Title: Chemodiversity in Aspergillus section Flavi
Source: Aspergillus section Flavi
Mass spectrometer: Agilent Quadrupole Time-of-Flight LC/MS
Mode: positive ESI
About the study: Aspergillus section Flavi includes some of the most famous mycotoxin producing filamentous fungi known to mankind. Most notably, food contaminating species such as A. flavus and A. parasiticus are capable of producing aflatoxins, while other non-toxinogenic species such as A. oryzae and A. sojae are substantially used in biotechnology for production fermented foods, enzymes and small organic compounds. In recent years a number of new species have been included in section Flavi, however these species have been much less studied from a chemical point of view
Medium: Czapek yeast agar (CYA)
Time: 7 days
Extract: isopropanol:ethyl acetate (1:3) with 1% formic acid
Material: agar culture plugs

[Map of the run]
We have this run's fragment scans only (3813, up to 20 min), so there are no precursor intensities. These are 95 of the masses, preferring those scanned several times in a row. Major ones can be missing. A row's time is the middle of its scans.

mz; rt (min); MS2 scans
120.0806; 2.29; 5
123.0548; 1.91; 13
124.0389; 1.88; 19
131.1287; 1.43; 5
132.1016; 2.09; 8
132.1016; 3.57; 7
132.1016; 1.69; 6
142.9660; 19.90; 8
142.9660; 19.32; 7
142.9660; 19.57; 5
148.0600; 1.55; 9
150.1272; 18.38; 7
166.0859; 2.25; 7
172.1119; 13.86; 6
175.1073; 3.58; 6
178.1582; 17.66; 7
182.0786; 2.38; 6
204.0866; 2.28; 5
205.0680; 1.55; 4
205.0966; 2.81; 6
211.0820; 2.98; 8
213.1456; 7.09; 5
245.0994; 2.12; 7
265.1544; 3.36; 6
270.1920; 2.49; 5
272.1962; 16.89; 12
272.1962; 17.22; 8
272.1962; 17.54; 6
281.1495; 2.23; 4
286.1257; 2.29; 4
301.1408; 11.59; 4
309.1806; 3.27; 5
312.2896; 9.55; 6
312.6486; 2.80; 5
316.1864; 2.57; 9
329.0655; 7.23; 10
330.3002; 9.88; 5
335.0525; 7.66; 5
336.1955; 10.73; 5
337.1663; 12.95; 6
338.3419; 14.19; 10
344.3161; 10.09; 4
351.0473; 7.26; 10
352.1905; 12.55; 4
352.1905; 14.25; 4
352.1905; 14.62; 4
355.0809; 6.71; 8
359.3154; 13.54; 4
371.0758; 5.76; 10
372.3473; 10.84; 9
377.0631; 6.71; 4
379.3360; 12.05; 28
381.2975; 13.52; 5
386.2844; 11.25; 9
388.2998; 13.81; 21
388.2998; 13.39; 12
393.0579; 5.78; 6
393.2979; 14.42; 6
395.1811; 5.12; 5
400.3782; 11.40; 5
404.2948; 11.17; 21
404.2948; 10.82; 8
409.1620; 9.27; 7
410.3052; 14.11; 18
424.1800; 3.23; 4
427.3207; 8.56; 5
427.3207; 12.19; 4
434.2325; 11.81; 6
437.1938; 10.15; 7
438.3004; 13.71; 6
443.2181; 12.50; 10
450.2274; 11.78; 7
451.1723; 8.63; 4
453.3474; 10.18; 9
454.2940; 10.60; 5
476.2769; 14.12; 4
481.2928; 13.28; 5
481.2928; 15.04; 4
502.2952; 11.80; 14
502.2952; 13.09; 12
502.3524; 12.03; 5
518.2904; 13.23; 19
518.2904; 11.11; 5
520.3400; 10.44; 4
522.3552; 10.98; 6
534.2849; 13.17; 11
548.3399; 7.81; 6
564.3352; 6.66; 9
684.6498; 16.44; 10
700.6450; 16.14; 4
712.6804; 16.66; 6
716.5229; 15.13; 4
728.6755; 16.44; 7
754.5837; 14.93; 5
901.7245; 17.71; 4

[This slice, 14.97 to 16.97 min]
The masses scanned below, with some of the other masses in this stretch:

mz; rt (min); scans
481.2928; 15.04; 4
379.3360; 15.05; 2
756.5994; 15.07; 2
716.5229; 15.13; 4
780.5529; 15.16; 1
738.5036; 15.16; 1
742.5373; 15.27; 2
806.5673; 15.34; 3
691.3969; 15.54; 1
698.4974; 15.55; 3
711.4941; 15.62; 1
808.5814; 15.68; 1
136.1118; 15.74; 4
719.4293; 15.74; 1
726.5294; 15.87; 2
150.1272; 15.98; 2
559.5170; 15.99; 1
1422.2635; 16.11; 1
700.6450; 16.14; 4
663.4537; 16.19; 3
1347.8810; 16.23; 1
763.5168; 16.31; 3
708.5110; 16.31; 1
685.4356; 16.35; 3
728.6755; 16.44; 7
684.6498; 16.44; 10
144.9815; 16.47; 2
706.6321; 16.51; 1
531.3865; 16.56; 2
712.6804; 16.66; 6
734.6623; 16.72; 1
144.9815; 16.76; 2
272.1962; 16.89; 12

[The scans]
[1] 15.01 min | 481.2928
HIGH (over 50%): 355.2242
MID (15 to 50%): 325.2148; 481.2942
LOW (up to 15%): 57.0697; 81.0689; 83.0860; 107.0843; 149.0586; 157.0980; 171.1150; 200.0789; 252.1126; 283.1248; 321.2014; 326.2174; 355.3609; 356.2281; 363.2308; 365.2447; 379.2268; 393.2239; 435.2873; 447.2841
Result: Ion C28H42NaO5+, likely [M+Na]+ of C28H42O5; structure open. A better scan would help confirm this. Estimated probability 0.73.
Peak assignments:
  m/z 57.0697 C4H9+
  m/z 81.0689 C6H9+
  m/z 107.0843 C8H11+
  m/z 149.0586 C9H9O2+
  m/z 379.2268 C25H31O3+
  m/z 435.2873 C27H40NaO3+
  m/z 481.2942 precursor
Candidates for C28H42O5 [M+Na]+, with the chance of each:
  Chaxine B, CC(C)C(C)C=CC(C)C1CCC2C(=CC(=O)OC3(C)CCC(O)CC3=O)C(=O)CCC21C, p=0.29
  something else, p=0.71

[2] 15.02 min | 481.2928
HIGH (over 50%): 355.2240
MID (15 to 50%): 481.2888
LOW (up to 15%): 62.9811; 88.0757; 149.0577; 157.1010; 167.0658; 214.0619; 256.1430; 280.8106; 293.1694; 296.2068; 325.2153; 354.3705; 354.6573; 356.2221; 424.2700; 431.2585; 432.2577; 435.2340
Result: Ion C28H42NaO5+, likely [M+Na]+ of C28H42O5; structure open. A better scan would help confirm this. Estimated probability 0.72.
Peak assignments:
  m/z 149.0577 C7H10NaO2+
  m/z 157.1010 C12H13+
  m/z 481.2888 precursor
Candidates for C28H42O5 [M+Na]+, with the chance of each:
  Chaxine B, CC(C)C(C)C=CC(C)C1CCC2C(=CC(=O)OC3(C)CCC(O)CC3=O)C(=O)CCC21C, p=0.29
  something else, p=0.71

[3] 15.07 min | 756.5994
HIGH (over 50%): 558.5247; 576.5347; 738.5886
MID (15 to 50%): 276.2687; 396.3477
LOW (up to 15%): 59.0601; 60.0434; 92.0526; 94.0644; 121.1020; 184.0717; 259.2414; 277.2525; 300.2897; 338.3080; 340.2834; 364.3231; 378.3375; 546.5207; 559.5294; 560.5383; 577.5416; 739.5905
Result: Ion C43H82NO9+, likely [M+H]+ of C43H81NO9; structure open. Estimated probability 0.98. Class: Sphingolipids.
Peak assignments:
  m/z 259.2414 C19H31+
  m/z 276.2687 C19H34N+
  m/z 277.2525 C19H33O+
  m/z 300.2897 C18H38NO2+
  m/z 396.3477 C24H46NO3+
  m/z 558.5247 C37H68NO2+
  m/z 576.5347 C37H70NO3+
  m/z 738.5886 C43H80NO8+

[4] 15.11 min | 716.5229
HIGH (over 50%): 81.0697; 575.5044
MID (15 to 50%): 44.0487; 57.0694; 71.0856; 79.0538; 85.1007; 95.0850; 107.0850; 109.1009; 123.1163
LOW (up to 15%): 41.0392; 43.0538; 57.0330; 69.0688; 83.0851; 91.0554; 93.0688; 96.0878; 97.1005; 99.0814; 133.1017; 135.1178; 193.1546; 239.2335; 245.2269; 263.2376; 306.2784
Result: phosphatidylethanolamine; PE 34:2; C39H74NO8P; [M+H]+.
Peak assignments:
  m/z 41.0392 C3H5+
  m/z 43.0538 C3H7+
  m/z 44.0487 C2H6N+
  m/z 57.0330 C3H5O+
  m/z 57.0694 C4H9+
  m/z 69.0688 C5H9+
  m/z 71.0856 C5H11+
  m/z 79.0538 C6H7+
  m/z 81.0697 C6H9+
  m/z 83.0851 C6H11+
  m/z 85.1007 C6H13+
  m/z 93.0688 C7H9+
  m/z 95.0850 C7H11+
  m/z 97.1005 C7H13+
  m/z 99.0814 C6H11O+
  m/z 107.0850 C8H11+
  m/z 109.1009 C8H13+
  m/z 123.1163 C9H15+
  m/z 133.1017 C10H13+
  m/z 245.2269 C18H29+
  m/z 263.2376 C18H31O+
  m/z 306.2784 C20H36NO+
  m/z 575.5044 C37H67O4+

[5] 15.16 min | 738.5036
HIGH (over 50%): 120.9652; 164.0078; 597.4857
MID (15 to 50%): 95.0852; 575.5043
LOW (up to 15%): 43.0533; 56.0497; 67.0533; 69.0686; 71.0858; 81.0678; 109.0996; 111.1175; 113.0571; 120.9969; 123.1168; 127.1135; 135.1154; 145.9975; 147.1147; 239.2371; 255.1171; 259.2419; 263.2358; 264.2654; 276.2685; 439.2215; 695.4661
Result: Elutes with scan 4, and the two masses fit one molecule, C39H74NO8P, as [M+H]+ there and [M+Na]+ here. The ion is then C39H74NNaO8P+.
Peak assignments:
  m/z 56.0497 C3H6N+
  m/z 67.0533 C5H7+
  m/z 69.0686 C5H9+
  m/z 71.0858 C5H11+
  m/z 95.0852 C7H11+
  m/z 111.1175 C8H15+
  m/z 113.0571 C4H10NaO2+
  m/z 123.1168 C9H15+
  m/z 135.1154 C10H15+
  m/z 164.0078 C2H8NNaO4P+
  m/z 239.2371 C16H31O+
  m/z 259.2419 C19H31+
  m/z 264.2654 C16H35NNa+
  m/z 276.2685 C19H34N+
  m/z 439.2215 C21H37NaO6P+
  m/z 695.4661 C37H69NaO8P+

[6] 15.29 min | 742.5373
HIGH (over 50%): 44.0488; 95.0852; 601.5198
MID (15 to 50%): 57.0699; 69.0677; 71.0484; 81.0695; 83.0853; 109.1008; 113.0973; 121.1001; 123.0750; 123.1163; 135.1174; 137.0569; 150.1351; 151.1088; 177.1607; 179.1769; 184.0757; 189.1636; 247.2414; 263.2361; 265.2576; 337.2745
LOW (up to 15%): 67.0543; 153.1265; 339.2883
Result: Composition C41H77NO8P+; not identified further. Estimated probability 0.99. Class: Glycerophospholipids.
Peak assignments:
  m/z 44.0488 C2H6N+
  m/z 57.0699 C4H9+
  m/z 67.0543 C5H7+
  m/z 71.0484 C4H7O+
  m/z 81.0695 C6H9+
  m/z 83.0853 C6H11+
  m/z 95.0852 C7H11+
  m/z 109.1008 C8H13+
  m/z 121.1001 C9H13+
  m/z 123.1163 C9H15+
  m/z 135.1174 C10H15+
  m/z 153.1265 C10H17O+
  m/z 184.0757 C12H10NO+
  m/z 189.1636 C14H21+
  m/z 247.2414 C18H31+
  m/z 263.2361 C18H31O+
  m/z 337.2745 C21H37O3+
  m/z 339.2883 C21H39O3+
  m/z 601.5198 C39H69O4+

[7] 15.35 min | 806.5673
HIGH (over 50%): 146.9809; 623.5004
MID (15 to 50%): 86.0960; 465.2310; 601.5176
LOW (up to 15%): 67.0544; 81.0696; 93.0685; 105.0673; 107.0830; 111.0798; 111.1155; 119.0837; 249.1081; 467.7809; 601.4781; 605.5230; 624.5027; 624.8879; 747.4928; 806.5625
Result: Tentative composition C44H82NNaO8P+. Estimated probability 0.63. Class: Glycerophospholipids.
Peak assignments:
  m/z 81.0696 C6H9+
  m/z 86.0960 C5H12N+
  m/z 111.0798 C7H11O+
  m/z 111.1155 C8H15+
  m/z 146.9809 C2H5NaO4P+
  m/z 249.1081 C12H18NaO4+
  m/z 747.4928 C41H73NaO8P+
  m/z 806.5625 precursor

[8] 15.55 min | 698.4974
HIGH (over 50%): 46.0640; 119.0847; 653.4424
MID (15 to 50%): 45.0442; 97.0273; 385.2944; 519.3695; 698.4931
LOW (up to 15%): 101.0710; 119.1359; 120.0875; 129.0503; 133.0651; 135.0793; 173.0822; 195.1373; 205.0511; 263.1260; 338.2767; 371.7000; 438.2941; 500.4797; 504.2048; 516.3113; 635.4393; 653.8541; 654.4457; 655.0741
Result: Precursor loses C2H7N to 653.4424. Low-mass fragments fit 46.0640 C2H8N+.

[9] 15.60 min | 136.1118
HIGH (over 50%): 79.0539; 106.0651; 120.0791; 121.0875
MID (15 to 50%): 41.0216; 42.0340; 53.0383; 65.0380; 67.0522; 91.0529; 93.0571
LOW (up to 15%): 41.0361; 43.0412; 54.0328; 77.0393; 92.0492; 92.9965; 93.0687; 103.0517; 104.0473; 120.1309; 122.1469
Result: Composition C9H14N+; not identified further. Estimated probability 1.00.
Peak assignments:
  m/z 42.0340 C2H4N+
  m/z 53.0383 C4H5+
  m/z 54.0328 C3H4N+
  m/z 65.0380 C5H5+
  m/z 77.0393 C6H5+
  m/z 79.0539 C6H7+
  m/z 91.0529 C7H7+
  m/z 92.0492 C6H6N+
  m/z 93.0687 C7H9+
  m/z 106.0651 C7H8N+

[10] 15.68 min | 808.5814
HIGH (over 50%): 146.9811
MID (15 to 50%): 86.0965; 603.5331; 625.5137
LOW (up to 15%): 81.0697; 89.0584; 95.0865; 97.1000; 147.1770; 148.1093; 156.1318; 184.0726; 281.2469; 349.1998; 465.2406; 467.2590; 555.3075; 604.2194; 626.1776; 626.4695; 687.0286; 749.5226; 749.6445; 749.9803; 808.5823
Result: Tentative composition C44H84NNaO8P+. Estimated probability 0.77. Class: Glycerophospholipids.
Peak assignments:
  m/z 86.0965 C5H12N+
  m/z 97.1000 C7H13+
  m/z 146.9811 C2H5NaO4P+
  m/z 281.2469 C18H33O2+
  m/z 808.5823 precursor

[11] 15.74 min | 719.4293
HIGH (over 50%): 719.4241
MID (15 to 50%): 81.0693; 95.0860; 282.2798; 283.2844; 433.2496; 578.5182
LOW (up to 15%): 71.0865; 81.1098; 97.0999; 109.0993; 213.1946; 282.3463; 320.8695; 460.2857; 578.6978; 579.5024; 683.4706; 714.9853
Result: Low-mass fragments fit 97.0999 C7H13+, 95.0860 C7H11+, 71.0865 C5H11+.

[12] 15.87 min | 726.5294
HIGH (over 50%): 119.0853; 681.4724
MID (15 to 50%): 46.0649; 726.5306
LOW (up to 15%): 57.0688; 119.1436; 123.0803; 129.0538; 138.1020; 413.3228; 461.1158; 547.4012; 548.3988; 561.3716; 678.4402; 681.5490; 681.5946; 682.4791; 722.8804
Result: Precursor loses C2H7N to 681.4724. Low-mass fragments fit 119.0853 C9H11+, 46.0649 C2H8N+.

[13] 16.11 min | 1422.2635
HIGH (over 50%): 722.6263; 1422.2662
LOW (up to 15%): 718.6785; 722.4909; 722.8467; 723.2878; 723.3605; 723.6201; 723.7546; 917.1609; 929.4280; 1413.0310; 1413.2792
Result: Composition C84H170N2NaO12+; not identified further. Another ion of the same compound would help confirm this.

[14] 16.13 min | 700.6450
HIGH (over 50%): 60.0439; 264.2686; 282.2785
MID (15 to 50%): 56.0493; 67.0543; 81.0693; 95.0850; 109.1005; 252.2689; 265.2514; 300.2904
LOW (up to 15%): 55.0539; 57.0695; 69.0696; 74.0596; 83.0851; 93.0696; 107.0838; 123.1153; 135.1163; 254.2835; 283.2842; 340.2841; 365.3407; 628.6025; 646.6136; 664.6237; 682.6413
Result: Ion C42H86NO6+, likely [M+H]+ of C42H85NO6; structure open. Estimated probability 0.88. Class: Sphingolipids.
Peak assignments:
  m/z 55.0539 C4H7+
  m/z 56.0493 C3H6N+
  m/z 57.0695 C4H9+
  m/z 60.0439 C2H6NO+
  m/z 67.0543 C5H7+
  m/z 69.0696 C5H9+
  m/z 74.0596 C3H8NO+
  m/z 81.0693 C6H9+
  m/z 83.0851 C6H11+
  m/z 93.0696 C7H9+
  m/z 95.0850 C7H11+
  m/z 109.1005 C8H13+
  m/z 123.1153 C9H15+
  m/z 135.1163 C10H15+
  m/z 252.2689 C17H34N+
  m/z 254.2835 C17H36N+
  m/z 264.2686 C18H34N+
  m/z 265.2514 C18H33O+
  m/z 282.2785 C18H36NO+
  m/z 300.2904 C18H38NO2+
  m/z 340.2841 C20H38NO3+
  m/z 365.3407 C24H45O2+
  m/z 628.6025 C42H78NO2+
  m/z 646.6136 C42H80NO3+
  m/z 664.6237 C42H82NO4+

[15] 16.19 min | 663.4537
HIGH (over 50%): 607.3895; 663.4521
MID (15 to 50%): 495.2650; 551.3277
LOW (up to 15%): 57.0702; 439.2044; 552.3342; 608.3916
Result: Level 3: C42H63O4P | [M+H]+ | Tris(2,4-di-tert-butylphenyl)phosphate or isomer | CC(C)(C)c1ccc(OP(=O)(Oc2ccc(C(C)(C)C)cc2C(C)(C)C)Oc2ccc(C(C)(C)C)cc2C(C)(C)C)c(C(C)(C)C)c1. Class: Organic acids and derivatives / Organic phosphoric acids and derivatives.
Peak assignments:
  m/z 439.2044 C26H32O4P+
  m/z 495.2650 C30H40O4P+
  m/z 551.3277 C34H48O4P+
  m/z 607.3895 C38H56O4P+
  m/z 663.4521 precursor

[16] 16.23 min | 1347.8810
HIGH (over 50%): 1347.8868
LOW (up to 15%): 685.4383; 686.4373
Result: Elutes with scan 15, and the two masses fit one molecule, C42H63O4P, as [M+H]+ there and [2M+Na]+ here. So this ion is probably C84H126NaO8P2+.

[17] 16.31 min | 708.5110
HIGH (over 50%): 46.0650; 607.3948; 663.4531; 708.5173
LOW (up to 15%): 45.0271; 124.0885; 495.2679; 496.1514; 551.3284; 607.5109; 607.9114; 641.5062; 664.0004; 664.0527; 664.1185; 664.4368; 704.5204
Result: Precursor loses C2H7N to 663.4531. Low-mass fragments fit 46.0650 C2H8N+.

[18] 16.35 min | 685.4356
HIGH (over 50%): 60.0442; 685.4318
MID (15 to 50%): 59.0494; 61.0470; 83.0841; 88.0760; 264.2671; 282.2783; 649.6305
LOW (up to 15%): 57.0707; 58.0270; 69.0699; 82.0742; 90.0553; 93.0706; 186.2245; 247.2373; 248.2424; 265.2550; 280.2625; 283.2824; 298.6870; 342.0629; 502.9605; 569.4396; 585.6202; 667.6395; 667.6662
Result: Composition C42H63NaO4P+; not identified further. Another ion of the same compound would help confirm this. Some main peaks are unassigned, so the spectrum may be mixed.

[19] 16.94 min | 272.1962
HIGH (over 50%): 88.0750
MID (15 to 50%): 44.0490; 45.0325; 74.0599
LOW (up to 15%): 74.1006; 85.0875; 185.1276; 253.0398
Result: Tentative composition C13H26N3O3+. A better scan would help confirm this. Estimated probability 0.67.
Peak assignments:
  m/z 44.0490 C2H6N+
  m/z 45.0325 C2H5O+
  m/z 74.0599 C3H8NO+
  m/z 88.0750 C4H10NO+
  m/z 185.1276 C9H17N2O2+

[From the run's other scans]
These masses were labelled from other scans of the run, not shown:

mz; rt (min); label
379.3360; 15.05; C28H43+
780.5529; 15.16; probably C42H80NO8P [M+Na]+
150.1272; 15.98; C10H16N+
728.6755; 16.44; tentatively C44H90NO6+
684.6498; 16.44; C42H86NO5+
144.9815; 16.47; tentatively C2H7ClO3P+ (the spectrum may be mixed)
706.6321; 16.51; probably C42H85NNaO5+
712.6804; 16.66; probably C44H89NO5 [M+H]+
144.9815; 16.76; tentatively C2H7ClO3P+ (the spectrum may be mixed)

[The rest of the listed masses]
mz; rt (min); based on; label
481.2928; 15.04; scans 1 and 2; probably C28H42O5 [M+Na]+
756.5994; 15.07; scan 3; probably C43H81NO9 [M+H]+
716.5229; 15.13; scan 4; PE 34:2, C39H74NO8P [M+H]+
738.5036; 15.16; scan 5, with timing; probably [M+Na]+ of the molecule that gives 716.5229 (PE 34:2)
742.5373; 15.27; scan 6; C41H77NO8P+
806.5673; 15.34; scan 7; tentatively C44H82NNaO8P+
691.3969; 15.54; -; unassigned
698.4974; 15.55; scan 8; unassigned
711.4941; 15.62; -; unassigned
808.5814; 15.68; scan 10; tentatively C44H84NNaO8P+
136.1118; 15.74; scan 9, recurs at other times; C9H14N+ (perhaps background, or a peak's tail)
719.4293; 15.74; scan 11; unassigned
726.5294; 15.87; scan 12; unassigned
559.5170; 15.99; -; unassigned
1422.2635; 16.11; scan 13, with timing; probably [2M+Na]+ of the molecule that gives 700.6450 (C42H85NO6)
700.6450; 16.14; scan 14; probably C42H85NO6 [M+H]+
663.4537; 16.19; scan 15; tentatively Tris(2,4-di-tert-butylphenyl)phosphate or an isomer, C42H63O4P [M+H]+, usually a lab contaminant
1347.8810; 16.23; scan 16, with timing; probably [2M+Na]+ of the molecule that gives 663.4537 (tentatively Tris(2,4-di-tert-butylphenyl)phosphate or an isomer), usually a lab contaminant
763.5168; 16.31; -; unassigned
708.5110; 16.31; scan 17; unassigned
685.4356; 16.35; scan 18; probably C42H63NaO4P+ (the spectrum may be mixed)
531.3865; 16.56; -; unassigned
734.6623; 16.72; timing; probably [M+Na]+ of the molecule that gives 712.6804 (C44H89NO5)
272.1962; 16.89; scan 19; tentatively C13H26N3O3+

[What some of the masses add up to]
- At 15.13 min, 2 masses probably come from one molecule, PE 34:2 (C39H74NO8P): 716.5229 [M+H]+ and 738.5036 [M+Na]+.
- At 16.14 min, 2 masses probably come from one molecule, C42H85NO6: 700.6450 [M+H]+ and 1422.2635 [2M+Na]+.
- At 16.19 min, 2 masses probably come from one molecule, tentatively Tris(2,4-di-tert-butylphenyl)phosphate or an isomer (C42H63O4P), usually a lab contaminant: 663.4537 [M+H]+ and 1347.8810 [2M+Na]+.
- At 16.66 min, 2 masses probably come from one molecule, C44H89NO5: 712.6804 [M+H]+ and 734.6623 [M+Na]+.